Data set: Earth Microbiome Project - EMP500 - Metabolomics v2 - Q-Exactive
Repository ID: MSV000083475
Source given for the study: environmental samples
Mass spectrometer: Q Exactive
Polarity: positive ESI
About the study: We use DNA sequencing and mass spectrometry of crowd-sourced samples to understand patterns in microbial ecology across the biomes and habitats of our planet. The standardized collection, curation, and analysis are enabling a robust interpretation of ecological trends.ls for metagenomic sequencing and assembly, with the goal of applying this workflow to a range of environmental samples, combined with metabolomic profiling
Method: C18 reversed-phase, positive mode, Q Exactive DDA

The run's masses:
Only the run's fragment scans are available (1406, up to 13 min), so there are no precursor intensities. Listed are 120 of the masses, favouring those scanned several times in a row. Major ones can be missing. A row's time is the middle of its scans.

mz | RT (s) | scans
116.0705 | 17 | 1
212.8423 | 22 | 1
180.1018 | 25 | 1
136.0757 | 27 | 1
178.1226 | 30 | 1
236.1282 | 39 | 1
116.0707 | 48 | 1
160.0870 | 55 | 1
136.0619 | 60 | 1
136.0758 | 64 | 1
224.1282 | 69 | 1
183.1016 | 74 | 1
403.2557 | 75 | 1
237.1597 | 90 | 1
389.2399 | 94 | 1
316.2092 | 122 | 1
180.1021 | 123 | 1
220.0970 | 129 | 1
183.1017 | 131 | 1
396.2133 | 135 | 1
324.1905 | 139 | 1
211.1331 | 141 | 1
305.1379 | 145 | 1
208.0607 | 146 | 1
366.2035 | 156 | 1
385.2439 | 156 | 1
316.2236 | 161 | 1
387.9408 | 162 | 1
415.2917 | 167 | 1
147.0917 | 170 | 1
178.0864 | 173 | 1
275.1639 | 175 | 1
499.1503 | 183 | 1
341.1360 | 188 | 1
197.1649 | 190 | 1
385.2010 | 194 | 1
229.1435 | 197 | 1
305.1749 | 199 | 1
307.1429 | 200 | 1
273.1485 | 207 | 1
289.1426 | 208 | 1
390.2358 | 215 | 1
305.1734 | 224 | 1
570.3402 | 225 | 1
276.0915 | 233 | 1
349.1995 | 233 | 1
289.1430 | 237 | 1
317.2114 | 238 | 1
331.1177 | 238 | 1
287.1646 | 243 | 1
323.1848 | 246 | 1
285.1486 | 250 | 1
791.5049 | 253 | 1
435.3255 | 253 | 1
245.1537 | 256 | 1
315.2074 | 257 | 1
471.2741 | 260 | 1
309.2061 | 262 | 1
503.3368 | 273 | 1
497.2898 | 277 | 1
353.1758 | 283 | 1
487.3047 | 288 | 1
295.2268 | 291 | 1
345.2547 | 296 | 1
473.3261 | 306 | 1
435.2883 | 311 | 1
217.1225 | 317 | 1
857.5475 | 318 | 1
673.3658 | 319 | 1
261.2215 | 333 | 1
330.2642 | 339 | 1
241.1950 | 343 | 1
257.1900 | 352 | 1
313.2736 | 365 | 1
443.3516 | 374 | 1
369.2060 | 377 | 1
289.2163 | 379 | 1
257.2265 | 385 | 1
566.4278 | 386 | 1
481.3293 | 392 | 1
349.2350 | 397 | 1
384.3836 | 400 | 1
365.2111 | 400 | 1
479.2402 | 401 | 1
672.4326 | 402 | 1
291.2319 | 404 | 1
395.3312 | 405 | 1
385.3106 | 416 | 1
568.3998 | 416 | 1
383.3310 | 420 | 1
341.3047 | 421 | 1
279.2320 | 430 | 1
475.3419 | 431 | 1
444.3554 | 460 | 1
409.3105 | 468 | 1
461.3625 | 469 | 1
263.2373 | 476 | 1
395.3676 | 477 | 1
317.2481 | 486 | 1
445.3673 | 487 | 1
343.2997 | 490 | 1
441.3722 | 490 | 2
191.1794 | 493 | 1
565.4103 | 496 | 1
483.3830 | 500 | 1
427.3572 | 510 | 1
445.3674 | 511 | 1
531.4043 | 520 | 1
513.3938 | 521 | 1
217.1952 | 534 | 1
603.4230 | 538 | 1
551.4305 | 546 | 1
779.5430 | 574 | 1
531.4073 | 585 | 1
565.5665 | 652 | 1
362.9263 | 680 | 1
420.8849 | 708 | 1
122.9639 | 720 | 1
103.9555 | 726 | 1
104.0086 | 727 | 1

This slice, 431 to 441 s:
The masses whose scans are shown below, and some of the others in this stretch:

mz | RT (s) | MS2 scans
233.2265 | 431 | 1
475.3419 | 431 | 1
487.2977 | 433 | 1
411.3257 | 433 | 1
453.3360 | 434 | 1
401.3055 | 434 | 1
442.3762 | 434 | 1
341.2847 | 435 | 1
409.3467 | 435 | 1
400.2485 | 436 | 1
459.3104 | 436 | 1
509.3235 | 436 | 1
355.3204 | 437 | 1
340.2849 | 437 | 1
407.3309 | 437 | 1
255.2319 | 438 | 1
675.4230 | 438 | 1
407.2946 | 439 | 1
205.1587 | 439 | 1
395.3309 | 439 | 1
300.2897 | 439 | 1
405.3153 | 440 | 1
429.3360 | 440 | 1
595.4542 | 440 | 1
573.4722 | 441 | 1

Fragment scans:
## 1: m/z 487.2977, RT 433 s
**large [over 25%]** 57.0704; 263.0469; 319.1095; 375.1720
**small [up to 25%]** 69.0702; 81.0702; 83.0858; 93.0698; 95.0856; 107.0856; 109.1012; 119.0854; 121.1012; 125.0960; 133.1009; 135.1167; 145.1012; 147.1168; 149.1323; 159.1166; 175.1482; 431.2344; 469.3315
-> Tentative composition C29H44O4P+.
Annotated peaks: 57.0704 C4H9+; 95.0856 C7H11+; 107.0856 C8H11+; 109.1012 C8H13+; 263.0469 C13H12O4P+; 319.1095 C17H20O4P+ (C12H24 lost); 375.1720 C21H28O4P+ (C8H16 lost); 431.2344 C25H36O4P+ (C4H8 lost)

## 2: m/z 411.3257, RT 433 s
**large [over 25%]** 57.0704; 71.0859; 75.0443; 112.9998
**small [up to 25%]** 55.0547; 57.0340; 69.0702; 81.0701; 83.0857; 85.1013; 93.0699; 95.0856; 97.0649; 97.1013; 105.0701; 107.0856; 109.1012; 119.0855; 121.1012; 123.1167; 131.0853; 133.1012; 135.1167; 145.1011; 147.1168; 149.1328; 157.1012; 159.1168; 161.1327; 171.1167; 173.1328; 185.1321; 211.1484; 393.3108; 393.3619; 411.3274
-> Tentative composition C28H43O2+.
Annotated peaks: 55.0547 C4H7+; 57.0340 C3H5O+; 57.0704 C4H9+; 69.0702 C5H9+; 71.0859 C5H11+; 75.0443 C3H7O2+; 81.0701 C6H9+; 83.0857 C6H11+; 85.1013 C6H13+; 93.0699 C7H9+; 95.0856 C7H11+; 97.0649 C6H9O+; 97.1013 C7H13+; 107.0856 C8H11+; 109.1012 C8H13+; 119.0855 C9H11+; 157.1012 C12H13+; 411.3274 C28H43O2+ precursor

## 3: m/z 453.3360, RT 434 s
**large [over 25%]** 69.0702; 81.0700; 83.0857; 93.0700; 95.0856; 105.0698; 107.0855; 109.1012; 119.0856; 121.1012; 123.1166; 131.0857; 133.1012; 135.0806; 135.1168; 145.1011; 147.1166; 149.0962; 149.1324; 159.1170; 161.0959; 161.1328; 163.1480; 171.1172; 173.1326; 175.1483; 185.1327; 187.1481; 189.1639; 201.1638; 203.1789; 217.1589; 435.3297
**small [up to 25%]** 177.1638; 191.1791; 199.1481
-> [M+H-H2O]+ of enoxolone (C30H46O4); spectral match. CC1(C(=O)O)CCC2(C)CCC3(C)C(=CC(=O)C4C5(C)CCC(O)C(C)(C)C5CCC43C)C2C1.
Annotated peaks: 69.0702 C5H9+; 81.0700 C6H9+; 83.0857 C6H11+; 93.0700 C7H9+; 95.0856 C7H11+; 105.0698 C8H9+; 107.0855 C8H11+; 109.1012 C8H13+; 119.0856 C9H11+; 131.0857 C10H11+; 135.0806 C9H11O+; 149.0962 C10H13O+; 149.1324 C11H17+; 161.0959 C11H13O+; 163.1480 C12H19+; 171.1172 C13H15+; 175.1483 C13H19+; 185.1327 C14H17+; 187.1481 C14H19+; 189.1639 C14H21+; 199.1481 C15H19+; 201.1638 C15H21+; 217.1589 C15H21O+

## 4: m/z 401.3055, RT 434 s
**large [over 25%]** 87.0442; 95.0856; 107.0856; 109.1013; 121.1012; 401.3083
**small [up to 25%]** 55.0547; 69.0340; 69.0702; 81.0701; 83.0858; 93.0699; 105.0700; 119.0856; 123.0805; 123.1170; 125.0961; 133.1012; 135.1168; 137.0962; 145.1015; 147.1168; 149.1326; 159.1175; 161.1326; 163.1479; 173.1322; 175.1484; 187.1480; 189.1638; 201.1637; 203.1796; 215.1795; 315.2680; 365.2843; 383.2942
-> Tentative composition C26H41O3+.
Annotated peaks: 55.0547 C4H7+; 69.0340 C4H5O+; 69.0702 C5H9+; 81.0701 C6H9+; 83.0858 C6H11+; 87.0442 C4H7O2+; 93.0699 C7H9+; 95.0856 C7H11+; 105.0700 C8H9+; 107.0856 C8H11+; 109.1013 C8H13+; 119.0856 C9H11+; 123.0805 C8H11O+; 125.0961 C8H13O+; 137.0962 C9H13O+; 149.1326 C11H17+; 163.1479 C12H19+; 175.1484 C13H19+; 187.1480 C14H19+; 189.1638 C14H21+; 201.1637 C15H21+; 203.1796 C15H23+ (C11H18O3 lost); 215.1795 C16H23+ (C10H18O3 lost); 315.2680 C22H35O+ (C4H6O2 lost); 365.2843 C26H37O+ (2 H2O lost); 383.2942 C26H39O2+ (H2O lost); 401.3083 C26H41O3+ precursor

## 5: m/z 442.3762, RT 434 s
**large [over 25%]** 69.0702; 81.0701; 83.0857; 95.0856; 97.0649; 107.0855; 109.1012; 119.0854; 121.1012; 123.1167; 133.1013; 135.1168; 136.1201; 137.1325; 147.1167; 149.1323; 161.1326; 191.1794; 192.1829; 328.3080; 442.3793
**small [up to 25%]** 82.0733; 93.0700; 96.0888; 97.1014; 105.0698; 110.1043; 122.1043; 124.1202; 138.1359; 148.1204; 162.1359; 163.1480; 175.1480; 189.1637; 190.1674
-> The ion is C30H49O2+. What was isolated is the M+1 isotope of that ion.

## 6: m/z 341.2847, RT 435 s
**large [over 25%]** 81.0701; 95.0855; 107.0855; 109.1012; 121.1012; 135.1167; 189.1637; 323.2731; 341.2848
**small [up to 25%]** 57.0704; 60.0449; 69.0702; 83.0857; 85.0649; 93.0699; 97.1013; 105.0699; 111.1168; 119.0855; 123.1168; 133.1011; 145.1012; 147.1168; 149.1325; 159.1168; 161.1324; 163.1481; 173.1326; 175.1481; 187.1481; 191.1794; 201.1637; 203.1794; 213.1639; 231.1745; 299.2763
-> The ion is C24H37O+.
Annotated peaks: 57.0704 C4H9+; 69.0702 C5H9+; 81.0701 C6H9+; 83.0857 C6H11+; 85.0649 C5H9O+; 93.0699 C7H9+; 95.0855 C7H11+; 97.1013 C7H13+; 105.0699 C8H9+; 107.0855 C8H11+; 109.1012 C8H13+; 111.1168 C8H15+; 119.0855 C9H11+; 149.1325 C11H17+ (C13H20O lost); 163.1481 C12H19+ (C12H18O lost); 175.1481 C13H19+ (C11H18O lost); 187.1481 C14H19+ (C10H18O lost); 189.1637 C14H21+ (C10H16O lost); 191.1794 C14H23+ (C10H14O lost); 201.1637 C15H21+ (C9H16O lost); 203.1794 C15H23+ (C9H14O lost); 213.1639 C16H21+ (C8H16O lost); 231.1745 C16H23O+ (C8H14 lost); 323.2731 C24H35+ (H2O lost); 341.2848 C24H37O+ precursor

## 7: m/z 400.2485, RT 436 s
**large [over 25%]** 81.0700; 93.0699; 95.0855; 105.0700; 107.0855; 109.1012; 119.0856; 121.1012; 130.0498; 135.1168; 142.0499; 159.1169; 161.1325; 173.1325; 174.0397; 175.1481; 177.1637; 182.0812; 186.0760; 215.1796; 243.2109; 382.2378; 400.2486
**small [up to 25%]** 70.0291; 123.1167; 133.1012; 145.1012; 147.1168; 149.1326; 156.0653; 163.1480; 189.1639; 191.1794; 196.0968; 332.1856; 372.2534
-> Ion C24H34NO4+, likely [M+H]+ of C24H33NO4; structure open.
Ranked candidates for C24H33NO4 [M+H]+: Beauversetin, CC=CC=CC1C(C)=CC2CC(C)CCC2C1(C)C(O)=C1C(=O)NC(CO)C1=O (0.20); Altersetin, CC=CC=CC1C=CC2CC(C)CCC2C1(C)C(=O)C1=C(O)C(C(C)O)NC1=O (0.09); something else (0.71)
Annotated peaks: 70.0291 C3H4NO+; 81.0700 C6H9+; 93.0699 C7H9+; 95.0855 C7H11+; 105.0700 C8H9+; 107.0855 C8H11+; 109.1012 C8H13+; 119.0856 C9H11+; 130.0498 C5H8NO3+; 142.0499 C6H8NO3+; 149.1326 C11H17+; 156.0653 C7H10NO3+; 163.1480 C12H19+; 175.1481 C13H19+; 177.1637 C13H21+; 182.0812 C9H12NO3+; 186.0760 C8H12NO4+; 189.1639 C14H21+; 191.1794 C14H23+; 196.0968 C10H14NO3+; 215.1796 C16H23+ (C8H11NO4 lost); 243.2109 C18H27+ (C6H7NO4 lost); 332.1856 C19H26NO4+ (C5H8 lost); 372.2534 C23H34NO3+ (CO lost); 382.2378 C24H32NO3+ (H2O lost); 400.2486 C24H34NO4+ precursor

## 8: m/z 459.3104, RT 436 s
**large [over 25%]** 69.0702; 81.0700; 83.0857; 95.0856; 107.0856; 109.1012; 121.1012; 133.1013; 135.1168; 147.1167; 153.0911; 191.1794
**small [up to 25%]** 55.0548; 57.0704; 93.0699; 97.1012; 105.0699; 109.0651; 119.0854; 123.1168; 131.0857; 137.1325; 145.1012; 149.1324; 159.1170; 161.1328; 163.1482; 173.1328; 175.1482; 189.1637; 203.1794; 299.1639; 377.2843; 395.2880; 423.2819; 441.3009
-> The ion is C28H43O5+.
Annotated peaks: 55.0548 C4H7+; 57.0704 C4H9+; 69.0702 C5H9+; 81.0700 C6H9+; 83.0857 C6H11+; 93.0699 C7H9+; 95.0856 C7H11+; 97.1012 C7H13+; 105.0699 C8H9+; 107.0856 C8H11+; 109.0651 C7H9O+; 109.1012 C8H13+; 119.0854 C9H11+; 131.0857 C10H11+; 137.1325 C10H17+; 149.1324 C11H17+; 153.0911 C9H13O2+; 163.1482 C12H19+; 175.1482 C13H19+; 189.1637 C14H21+; 191.1794 C14H23+; 203.1794 C15H23+; 299.1639 C19H23O3+ (C9H20O2 lost); 377.2843 C27H37O+; 441.3009 C28H41O4+ (H2O lost)

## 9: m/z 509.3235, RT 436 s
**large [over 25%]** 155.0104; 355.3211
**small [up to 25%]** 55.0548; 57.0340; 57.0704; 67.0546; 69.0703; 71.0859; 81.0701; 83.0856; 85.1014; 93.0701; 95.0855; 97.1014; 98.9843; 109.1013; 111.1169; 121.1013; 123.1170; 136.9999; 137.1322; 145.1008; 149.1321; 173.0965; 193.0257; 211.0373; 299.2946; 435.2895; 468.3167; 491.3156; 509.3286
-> The ion is C30H46NaO5+. This ion alone may not settle the call.
Annotated peaks: 55.0548 C4H7+; 57.0340 C3H5O+; 57.0704 C4H9+; 67.0546 C5H7+; 69.0703 C5H9+; 71.0859 C5H11+; 81.0701 C6H9+; 83.0856 C6H11+; 85.1014 C6H13+; 95.0855 C7H11+; 97.1014 C7H13+; 109.1013 C8H13+; 111.1169 C8H15+; 355.3211 C22H43O3+ (C8H3NaO2 lost); 509.3286 C30H46NaO5+ precursor

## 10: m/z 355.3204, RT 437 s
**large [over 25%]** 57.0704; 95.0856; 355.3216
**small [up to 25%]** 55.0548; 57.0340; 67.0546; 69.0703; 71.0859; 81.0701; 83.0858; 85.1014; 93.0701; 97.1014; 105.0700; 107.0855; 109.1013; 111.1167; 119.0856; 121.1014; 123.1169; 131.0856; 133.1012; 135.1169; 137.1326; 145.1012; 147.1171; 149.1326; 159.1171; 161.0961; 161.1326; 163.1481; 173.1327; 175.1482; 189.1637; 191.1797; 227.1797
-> The ion is C22H43O3+. Likely class: Glycerolipids.
Annotated peaks: 55.0548 C4H7+; 57.0340 C3H5O+; 57.0704 C4H9+; 67.0546 C5H7+; 69.0703 C5H9+; 71.0859 C5H11+; 81.0701 C6H9+; 83.0858 C6H11+; 85.1014 C6H13+; 93.0701 C7H9+; 95.0856 C7H11+; 97.1014 C7H13+; 105.0700 C8H9+; 107.0855 C8H11+; 109.1013 C8H13+; 111.1167 C8H15+; 119.0856 C9H11+; 131.0856 C10H11+; 137.1326 C10H17+; 149.1326 C11H17+; 163.1481 C12H19+; 175.1482 C13H19+; 189.1637 C14H21+; 191.1797 C14H23+; 355.3216 C22H43O3+ precursor

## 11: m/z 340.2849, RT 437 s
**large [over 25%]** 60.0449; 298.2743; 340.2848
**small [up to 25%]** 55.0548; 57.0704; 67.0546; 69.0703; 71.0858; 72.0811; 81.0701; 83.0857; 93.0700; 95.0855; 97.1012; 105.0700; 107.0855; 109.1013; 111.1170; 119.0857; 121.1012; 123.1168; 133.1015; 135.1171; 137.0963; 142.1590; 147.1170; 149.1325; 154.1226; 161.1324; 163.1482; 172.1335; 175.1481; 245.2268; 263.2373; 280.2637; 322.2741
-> Ion C20H38NO3+, likely [M+H]+ of C20H37NO3; structure open.
Annotated peaks: 55.0548 C4H7+; 57.0704 C4H9+; 60.0449 C2H6NO+; 67.0546 C5H7+; 69.0703 C5H9+; 71.0858 C5H11+; 72.0811 C4H10N+; 81.0701 C6H9+; 83.0857 C6H11+; 93.0700 C7H9+; 95.0855 C7H11+; 97.1012 C7H13+; 105.0700 C8H9+; 107.0855 C8H11+; 109.1013 C8H13+; 111.1170 C8H15+; 119.0857 C9H11+; 137.0963 C9H13O+; 142.1590 C9H20N+ (C11H18O3 lost); 149.1325 C11H17+ (C9H21NO3 lost); 154.1226 C9H16NO+ (C11H22O2 lost); 163.1482 C12H19+ (C8H19NO3 lost); 172.1335 C9H18NO2+ (C11H20O lost); 175.1481 C13H19+; 245.2268 C18H29+; 263.2373 C18H31O+ (C2H7NO2 lost); 280.2637 C18H34NO+ (C2H4O2 lost); 298.2743 C18H36NO2+ (C2H2O lost); 322.2741 C20H36NO2+ (H2O lost); 340.2848 C20H38NO3+ precursor

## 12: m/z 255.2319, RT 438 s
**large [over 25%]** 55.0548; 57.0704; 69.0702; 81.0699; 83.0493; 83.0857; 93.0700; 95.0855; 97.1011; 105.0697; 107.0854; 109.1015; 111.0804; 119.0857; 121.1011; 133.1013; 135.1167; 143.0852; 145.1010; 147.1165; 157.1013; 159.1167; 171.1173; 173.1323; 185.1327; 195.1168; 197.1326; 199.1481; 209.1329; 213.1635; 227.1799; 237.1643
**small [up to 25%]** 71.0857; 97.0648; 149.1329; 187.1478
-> The ion is C16H31O2+.

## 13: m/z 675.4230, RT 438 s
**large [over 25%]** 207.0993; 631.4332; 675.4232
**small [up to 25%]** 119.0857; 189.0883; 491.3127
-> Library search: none. Ranked ion formulas (unconfirmed): C40H60NaO7+, score 0.15. Neutral losses: CO2 to 631.4332.

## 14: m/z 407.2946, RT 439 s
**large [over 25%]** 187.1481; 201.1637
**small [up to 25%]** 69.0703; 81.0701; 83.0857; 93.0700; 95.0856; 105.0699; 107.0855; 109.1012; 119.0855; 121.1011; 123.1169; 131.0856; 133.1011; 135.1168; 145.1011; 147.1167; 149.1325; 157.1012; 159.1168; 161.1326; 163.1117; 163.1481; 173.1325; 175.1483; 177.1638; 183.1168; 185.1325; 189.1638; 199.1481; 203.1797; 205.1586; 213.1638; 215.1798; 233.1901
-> Tentative composition C28H39O2+. This ion alone may not settle the call.
Annotated peaks: 69.0703 C5H9+; 81.0701 C6H9+; 93.0700 C7H9+; 95.0856 C7H11+; 105.0699 C8H9+; 107.0855 C8H11+; 109.1012 C8H13+; 119.0855 C9H11+; 131.0856 C10H11+; 149.1325 C11H17+; 163.1117 C11H15O+; 163.1481 C12H19+; 175.1483 C13H19+; 177.1638 C13H21+; 183.1168 C14H15+; 185.1325 C14H17+; 187.1481 C14H19+; 189.1638 C14H21+; 199.1481 C15H19+; 201.1637 C15H21+; 205.1586 C14H21O+; 213.1638 C16H21+ (C12H18O2 lost); 215.1798 C16H23+ (C12H16O2 lost); 233.1901 C16H25O+ (C12H14O lost)

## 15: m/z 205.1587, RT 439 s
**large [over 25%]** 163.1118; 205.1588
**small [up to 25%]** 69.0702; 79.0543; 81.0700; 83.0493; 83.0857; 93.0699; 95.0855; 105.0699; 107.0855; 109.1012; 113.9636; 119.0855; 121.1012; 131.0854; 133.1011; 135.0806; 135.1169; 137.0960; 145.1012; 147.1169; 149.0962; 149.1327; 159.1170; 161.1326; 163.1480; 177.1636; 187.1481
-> The ion is C14H21O+.
Annotated peaks: 69.0702 C5H9+ (C9H12O lost); 93.0699 C7H9+ (C7H12O lost); 95.0855 C7H11+ (C7H10O lost); 105.0699 C8H9+ (C6H12O lost); 107.0855 C8H11+ (C6H10O lost); 109.1012 C8H13+ (C6H8O lost); 119.0855 C9H11+ (C5H10O lost); 149.0962 C10H13O+ (C4H8 lost); 149.1327 C11H17+ (C3H4O lost); 163.1118 C11H15O+ (C3H6 lost); 163.1480 C12H19+ (C2H2O lost); 187.1481 C14H19+ (H2O lost); 205.1588 C14H21O+ precursor

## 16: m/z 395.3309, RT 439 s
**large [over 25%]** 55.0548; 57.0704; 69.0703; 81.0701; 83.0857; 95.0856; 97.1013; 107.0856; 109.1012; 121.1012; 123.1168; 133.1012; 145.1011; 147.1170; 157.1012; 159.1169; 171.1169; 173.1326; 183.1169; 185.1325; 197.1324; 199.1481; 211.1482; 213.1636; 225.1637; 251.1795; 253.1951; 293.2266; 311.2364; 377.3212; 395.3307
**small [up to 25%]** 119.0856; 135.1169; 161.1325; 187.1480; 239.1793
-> The ion is C28H43O+. Likely class: Steroids and steroid derivatives.
Ranked candidates: Cerevisterol, CC(C)C(C)C=CC(C)C1CCC2C3=CC(O)C4(O)CC(O)CCC4(C)C3CCC21C as [M+H-2H2O]+ (0.11); CC(C)=C(C)C=CC(C)C1CCC2C3=CC=C4CC(O)CCC4(C)C3CCC21C as [M+H]+ (0.10); CC(C)=C(C)C=CC(C)C1CCC2C3=CC=C4CCCC(O)C4(C)C3CCC21C as [M+H]+ (0.08); something else (0.71)
Annotated peaks: 55.0548 C4H7+; 57.0704 C4H9+; 69.0703 C5H9+; 81.0701 C6H9+; 83.0857 C6H11+; 95.0856 C7H11+; 97.1013 C7H13+; 107.0856 C8H11+; 109.1012 C8H13+; 119.0856 C9H11+; 157.1012 C12H13+; 171.1169 C13H15+; 183.1169 C14H15+; 185.1325 C14H17+; 187.1480 C14H19+; 197.1324 C15H17+ (C13H26O lost); 199.1481 C15H19+ (C13H24O lost); 211.1482 C16H19+ (C12H24O lost); 213.1636 C16H21+ (C12H22O lost); 225.1637 C17H21+ (C11H22O lost); 239.1793 C18H23+ (C10H20O lost); 251.1795 C19H23+ (C9H20O lost); 253.1951 C19H25+ (C9H18O lost); 293.2266 C22H29+ (C6H14O lost); 311.2364 C22H31O+ (C6H12 lost); 377.3212 C28H41+ (H2O lost); 395.3307 C28H43O+ precursor

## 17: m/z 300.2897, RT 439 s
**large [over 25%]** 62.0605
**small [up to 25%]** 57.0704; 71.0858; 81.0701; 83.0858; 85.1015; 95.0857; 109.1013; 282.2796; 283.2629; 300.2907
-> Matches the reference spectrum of Palmitoylethanolamide. Formula C18H37NO2, ion [M+H]+, structure CCCCCCCCCCCCCCCC(=O)NCCO. In shorthand, NAE 16:0. Branching and double-bond position are not determined by this spectrum.
Annotated peaks: 57.0704 C4H9+; 62.0605 C2H8NO+; 71.0858 C5H11+; 81.0701 C6H9+; 83.0858 C6H11+; 85.1015 C6H13+; 95.0857 C7H11+; 109.1013 C8H13+; 282.2796 C18H36NO+ (H2O lost); 283.2629 C18H35O2+ (NH3 lost); 300.2907 C18H38NO2+ precursor

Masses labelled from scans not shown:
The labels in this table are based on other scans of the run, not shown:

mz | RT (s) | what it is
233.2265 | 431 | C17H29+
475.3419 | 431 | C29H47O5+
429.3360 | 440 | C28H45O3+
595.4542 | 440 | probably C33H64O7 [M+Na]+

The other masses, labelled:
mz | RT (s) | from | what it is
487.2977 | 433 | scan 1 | tentatively C29H44O4P+
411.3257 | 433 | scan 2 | tentatively C28H43O2+
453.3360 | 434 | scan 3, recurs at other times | putatively enoxolone, C30H46O4 [M+H-H2O]+ (perhaps background, or a peak's tail)
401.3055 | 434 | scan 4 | tentatively C26H41O3+
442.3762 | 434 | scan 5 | perhaps an isotope peak of C30H49O2+
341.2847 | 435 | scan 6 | C24H37O+
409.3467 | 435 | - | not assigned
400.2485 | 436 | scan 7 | probably C24H33NO4 [M+H]+
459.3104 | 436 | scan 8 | C28H43O5+
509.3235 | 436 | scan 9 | probably C30H46NaO5+
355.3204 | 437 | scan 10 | C22H43O3+
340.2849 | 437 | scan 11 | probably C20H37NO3 [M+H]+
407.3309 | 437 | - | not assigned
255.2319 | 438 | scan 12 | probably C16H31O2+
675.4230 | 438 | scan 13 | not assigned
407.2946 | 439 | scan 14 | tentatively C28H39O2+
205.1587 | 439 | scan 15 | C14H21O+
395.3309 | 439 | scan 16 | C28H43O+
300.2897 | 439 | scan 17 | putatively Palmitoylethanolamide or an isomer, C18H37NO2 [M+H]+
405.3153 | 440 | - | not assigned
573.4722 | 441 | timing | probably [M+H]+ of the molecule that gives 595.4542 (C33H64O7)

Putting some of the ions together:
- At 440 s, 2 masses probably come from one molecule, C33H64O7: 595.4542 [M+Na]+ and 573.4722 [M+H]+.